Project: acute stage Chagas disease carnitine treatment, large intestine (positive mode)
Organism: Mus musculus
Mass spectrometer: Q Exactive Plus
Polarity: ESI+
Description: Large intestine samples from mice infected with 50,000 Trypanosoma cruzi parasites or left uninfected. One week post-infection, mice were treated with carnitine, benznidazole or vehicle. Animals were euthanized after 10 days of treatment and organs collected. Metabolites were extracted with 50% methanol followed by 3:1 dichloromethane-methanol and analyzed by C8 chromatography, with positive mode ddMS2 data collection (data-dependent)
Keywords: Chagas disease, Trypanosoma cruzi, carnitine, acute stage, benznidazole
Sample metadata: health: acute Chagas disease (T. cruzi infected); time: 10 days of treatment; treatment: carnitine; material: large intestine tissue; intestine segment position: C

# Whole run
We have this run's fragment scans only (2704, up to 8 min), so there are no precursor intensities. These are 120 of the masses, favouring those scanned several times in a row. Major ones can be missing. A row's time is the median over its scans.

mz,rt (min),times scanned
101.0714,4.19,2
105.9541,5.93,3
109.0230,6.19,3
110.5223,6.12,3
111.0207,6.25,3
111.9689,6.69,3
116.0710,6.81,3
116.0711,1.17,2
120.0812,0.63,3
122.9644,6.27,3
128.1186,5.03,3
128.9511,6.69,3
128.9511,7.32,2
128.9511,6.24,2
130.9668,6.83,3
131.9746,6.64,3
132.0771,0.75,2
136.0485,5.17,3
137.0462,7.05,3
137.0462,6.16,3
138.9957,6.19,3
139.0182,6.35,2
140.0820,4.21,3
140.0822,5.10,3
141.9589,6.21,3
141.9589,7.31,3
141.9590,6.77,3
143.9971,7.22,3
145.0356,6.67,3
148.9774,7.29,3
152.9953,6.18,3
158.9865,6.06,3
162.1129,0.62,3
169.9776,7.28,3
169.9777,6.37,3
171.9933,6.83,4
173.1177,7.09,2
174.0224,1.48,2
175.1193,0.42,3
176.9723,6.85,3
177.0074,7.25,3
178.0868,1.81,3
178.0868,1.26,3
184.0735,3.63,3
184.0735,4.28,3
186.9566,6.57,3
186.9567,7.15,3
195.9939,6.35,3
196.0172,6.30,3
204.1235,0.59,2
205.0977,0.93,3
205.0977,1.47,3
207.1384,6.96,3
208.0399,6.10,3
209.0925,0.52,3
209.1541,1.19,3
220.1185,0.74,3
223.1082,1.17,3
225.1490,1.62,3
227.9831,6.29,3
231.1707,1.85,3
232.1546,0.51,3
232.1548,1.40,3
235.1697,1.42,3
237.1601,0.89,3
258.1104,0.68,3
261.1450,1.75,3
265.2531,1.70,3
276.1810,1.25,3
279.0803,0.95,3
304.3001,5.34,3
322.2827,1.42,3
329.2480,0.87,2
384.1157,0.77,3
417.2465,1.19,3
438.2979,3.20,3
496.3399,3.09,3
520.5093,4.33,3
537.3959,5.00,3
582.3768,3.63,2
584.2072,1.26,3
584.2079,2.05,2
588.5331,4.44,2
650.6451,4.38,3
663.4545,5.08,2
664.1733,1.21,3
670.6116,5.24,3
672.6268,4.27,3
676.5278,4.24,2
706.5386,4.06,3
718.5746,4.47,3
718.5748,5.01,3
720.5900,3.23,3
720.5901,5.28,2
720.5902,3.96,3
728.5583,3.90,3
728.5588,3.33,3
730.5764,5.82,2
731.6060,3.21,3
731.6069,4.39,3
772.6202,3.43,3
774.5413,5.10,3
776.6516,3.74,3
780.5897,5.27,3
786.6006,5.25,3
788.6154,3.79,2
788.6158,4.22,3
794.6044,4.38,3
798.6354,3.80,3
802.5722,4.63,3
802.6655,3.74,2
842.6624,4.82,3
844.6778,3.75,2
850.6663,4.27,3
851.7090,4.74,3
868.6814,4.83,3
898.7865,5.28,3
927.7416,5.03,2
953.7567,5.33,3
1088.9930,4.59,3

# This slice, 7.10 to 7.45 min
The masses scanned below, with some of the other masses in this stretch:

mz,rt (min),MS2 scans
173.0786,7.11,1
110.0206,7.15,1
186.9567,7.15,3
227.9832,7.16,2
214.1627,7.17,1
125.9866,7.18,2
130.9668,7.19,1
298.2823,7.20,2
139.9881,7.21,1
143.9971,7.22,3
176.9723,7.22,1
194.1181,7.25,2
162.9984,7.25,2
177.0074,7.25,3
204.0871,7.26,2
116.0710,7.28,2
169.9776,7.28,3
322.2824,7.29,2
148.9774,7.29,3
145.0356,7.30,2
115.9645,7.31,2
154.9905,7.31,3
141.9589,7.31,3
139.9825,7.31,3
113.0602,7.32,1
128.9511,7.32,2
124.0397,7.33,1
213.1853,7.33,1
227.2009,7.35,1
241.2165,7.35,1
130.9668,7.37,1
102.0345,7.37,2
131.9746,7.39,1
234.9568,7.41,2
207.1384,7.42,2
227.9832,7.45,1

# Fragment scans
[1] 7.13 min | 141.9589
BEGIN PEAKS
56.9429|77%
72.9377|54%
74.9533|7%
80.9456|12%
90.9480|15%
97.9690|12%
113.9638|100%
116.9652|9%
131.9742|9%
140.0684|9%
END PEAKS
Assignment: Probably not a sample metabolite as such: iron adduct ion, FeC3H4NO2+.

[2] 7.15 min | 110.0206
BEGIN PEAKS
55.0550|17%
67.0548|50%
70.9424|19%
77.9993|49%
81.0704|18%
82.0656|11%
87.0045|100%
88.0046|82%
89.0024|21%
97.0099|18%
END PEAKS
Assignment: Unknown.

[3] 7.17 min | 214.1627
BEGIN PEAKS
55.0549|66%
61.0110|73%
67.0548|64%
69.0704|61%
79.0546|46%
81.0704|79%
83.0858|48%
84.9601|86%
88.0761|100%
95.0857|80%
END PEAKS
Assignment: Best ion formula, uncertain: C12H24NS+. A better scan would help confirm this.

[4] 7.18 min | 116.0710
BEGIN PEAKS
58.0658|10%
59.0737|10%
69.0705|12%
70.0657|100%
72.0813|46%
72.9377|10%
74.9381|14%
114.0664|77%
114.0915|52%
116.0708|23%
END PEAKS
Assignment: Precursor loses CO2 to 72.0813, CH2O2 to 70.0657. Ion C5H10NO2+, likely [M+H]+ of C5H9NO2; structure open.

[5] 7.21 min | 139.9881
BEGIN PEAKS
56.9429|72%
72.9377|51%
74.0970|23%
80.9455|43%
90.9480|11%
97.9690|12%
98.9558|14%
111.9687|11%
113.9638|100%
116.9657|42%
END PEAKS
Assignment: Reads as inorganic or metal-containing ion.

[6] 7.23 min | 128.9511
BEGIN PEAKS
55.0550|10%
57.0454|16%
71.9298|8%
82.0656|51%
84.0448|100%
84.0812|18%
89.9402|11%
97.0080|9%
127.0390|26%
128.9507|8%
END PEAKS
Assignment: No annotation.

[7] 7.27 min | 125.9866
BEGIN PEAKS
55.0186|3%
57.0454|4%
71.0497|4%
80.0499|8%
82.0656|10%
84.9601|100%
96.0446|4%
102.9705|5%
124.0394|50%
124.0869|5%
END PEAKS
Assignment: Unknown.

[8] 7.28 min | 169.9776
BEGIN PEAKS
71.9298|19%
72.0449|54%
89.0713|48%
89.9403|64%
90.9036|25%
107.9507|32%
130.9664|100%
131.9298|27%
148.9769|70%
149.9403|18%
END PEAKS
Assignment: Reads as inorganic or metal-containing ion. A better scan would help confirm this.

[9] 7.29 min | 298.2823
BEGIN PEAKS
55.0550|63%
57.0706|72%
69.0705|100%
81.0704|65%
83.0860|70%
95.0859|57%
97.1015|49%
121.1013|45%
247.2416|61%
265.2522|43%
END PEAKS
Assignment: Best ion formula, uncertain: C19H37O2+. What was isolated is the M+1 isotope of that ion.

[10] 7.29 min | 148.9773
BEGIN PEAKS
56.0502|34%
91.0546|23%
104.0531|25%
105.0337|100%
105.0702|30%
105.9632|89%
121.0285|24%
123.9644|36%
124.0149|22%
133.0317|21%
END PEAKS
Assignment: Reads as inorganic or metal-containing ion. A better scan would help confirm this.

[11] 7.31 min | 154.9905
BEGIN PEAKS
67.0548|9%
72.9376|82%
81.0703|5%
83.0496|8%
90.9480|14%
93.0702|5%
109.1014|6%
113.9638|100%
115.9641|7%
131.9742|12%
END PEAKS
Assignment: Probably not a sample metabolite as such: iron adduct ion, FeC4H7N2O+.

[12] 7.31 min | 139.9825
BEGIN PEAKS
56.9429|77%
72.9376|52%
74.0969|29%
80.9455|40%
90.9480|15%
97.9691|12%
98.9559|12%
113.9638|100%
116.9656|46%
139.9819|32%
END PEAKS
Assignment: Reads as inorganic or metal-containing ion.

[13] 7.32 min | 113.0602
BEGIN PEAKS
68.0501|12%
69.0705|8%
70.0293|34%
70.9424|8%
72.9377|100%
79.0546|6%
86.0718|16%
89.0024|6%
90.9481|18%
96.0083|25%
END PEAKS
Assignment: Best ion formula, uncertain: C6H9O2+. This spectrum alone may not be enough to confirm it. Some main peaks are unassigned, so the spectrum may be mixed.

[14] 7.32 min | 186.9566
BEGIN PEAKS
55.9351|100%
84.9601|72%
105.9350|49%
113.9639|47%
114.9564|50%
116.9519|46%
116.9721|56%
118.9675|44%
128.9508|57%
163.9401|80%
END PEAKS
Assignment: Reads as inorganic or metal-containing ion.

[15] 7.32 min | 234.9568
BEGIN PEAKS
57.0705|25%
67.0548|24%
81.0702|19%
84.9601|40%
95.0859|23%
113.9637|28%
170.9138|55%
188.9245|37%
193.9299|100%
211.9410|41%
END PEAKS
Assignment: Reads as inorganic or metal-containing ion. A better scan would help confirm this.

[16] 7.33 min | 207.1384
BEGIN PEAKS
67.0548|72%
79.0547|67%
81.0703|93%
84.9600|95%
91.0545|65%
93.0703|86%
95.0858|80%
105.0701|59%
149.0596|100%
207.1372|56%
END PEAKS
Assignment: Assigned product ions: 149.0596 C9H9O2+, 95.0858 C7H11+, 93.0703 C7H9+, 81.0703 C6H9+. Best ion formula, uncertain: C13H19O2+.

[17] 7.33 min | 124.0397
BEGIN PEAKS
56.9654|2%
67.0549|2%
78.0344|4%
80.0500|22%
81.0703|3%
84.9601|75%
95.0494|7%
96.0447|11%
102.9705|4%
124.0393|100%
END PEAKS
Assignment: Precursor loses CO to 96.0447, CO2 to 80.0500. Composition C6H6NO2+; not identified further.

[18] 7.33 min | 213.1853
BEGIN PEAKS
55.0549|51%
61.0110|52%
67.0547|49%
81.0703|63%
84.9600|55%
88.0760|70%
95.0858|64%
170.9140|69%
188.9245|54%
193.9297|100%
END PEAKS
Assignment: Low-mass fragments fit 95.0858 C7H11+, 81.0703 C6H9+, 67.0547 C5H7+, 55.0549 C4H7+.

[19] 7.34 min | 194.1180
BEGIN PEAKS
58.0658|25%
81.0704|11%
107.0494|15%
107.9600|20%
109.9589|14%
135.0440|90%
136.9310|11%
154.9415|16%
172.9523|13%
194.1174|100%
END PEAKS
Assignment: Precursor loses C3H9N to 135.0440. Fragment formulas: 135.0440 C8H7O2+, 107.0494 C7H7O+, 81.0704 C6H9+, 58.0658 C3H8N+. Ion C11H16NO2+, likely [M+H]+ of C11H15NO2; structure open.

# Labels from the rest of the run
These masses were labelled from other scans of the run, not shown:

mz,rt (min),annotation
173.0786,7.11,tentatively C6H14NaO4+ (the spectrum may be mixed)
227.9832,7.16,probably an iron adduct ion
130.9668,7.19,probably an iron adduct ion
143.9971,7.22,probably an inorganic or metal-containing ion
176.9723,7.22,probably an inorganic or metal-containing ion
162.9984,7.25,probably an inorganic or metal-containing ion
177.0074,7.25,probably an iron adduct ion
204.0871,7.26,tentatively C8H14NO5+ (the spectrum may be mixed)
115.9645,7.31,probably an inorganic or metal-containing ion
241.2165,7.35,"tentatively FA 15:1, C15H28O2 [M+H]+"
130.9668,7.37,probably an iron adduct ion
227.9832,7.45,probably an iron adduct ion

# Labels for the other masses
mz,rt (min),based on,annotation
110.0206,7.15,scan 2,unassigned
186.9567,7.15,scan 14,probably an inorganic or metal-containing ion
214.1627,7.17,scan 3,tentatively C12H24NS+
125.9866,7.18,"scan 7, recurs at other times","unassigned (perhaps background, or a peak's tail)"
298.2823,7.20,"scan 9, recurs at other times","perhaps an isotope peak of C19H37O2+ (perhaps background, or a peak's tail)"
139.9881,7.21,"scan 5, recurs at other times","probably an inorganic or metal-containing ion (perhaps background, or a peak's tail)"
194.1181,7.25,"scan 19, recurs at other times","probably C11H15NO2 [M+H]+ (perhaps background, or a peak's tail)"
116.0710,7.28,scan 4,probably C5H9NO2 [M+H]+
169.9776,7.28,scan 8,probably an inorganic or metal-containing ion
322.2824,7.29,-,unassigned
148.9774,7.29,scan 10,probably an inorganic or metal-containing ion
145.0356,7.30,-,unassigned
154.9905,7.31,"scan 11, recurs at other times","probably an iron adduct ion (perhaps background, or a peak's tail)"
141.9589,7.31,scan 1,probably an iron adduct ion
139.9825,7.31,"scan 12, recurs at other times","probably an inorganic or metal-containing ion (perhaps background, or a peak's tail)"
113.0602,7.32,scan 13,tentatively C6H9O2+ (the spectrum may be mixed)
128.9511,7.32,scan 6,unassigned
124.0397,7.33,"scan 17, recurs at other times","probably C6H6NO2+ (perhaps background, or a peak's tail)"
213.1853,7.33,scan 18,unassigned
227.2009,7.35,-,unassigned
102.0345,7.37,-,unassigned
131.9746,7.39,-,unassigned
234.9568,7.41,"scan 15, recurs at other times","probably an inorganic or metal-containing ion (perhaps background, or a peak's tail)"
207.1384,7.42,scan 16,tentatively C13H19O2+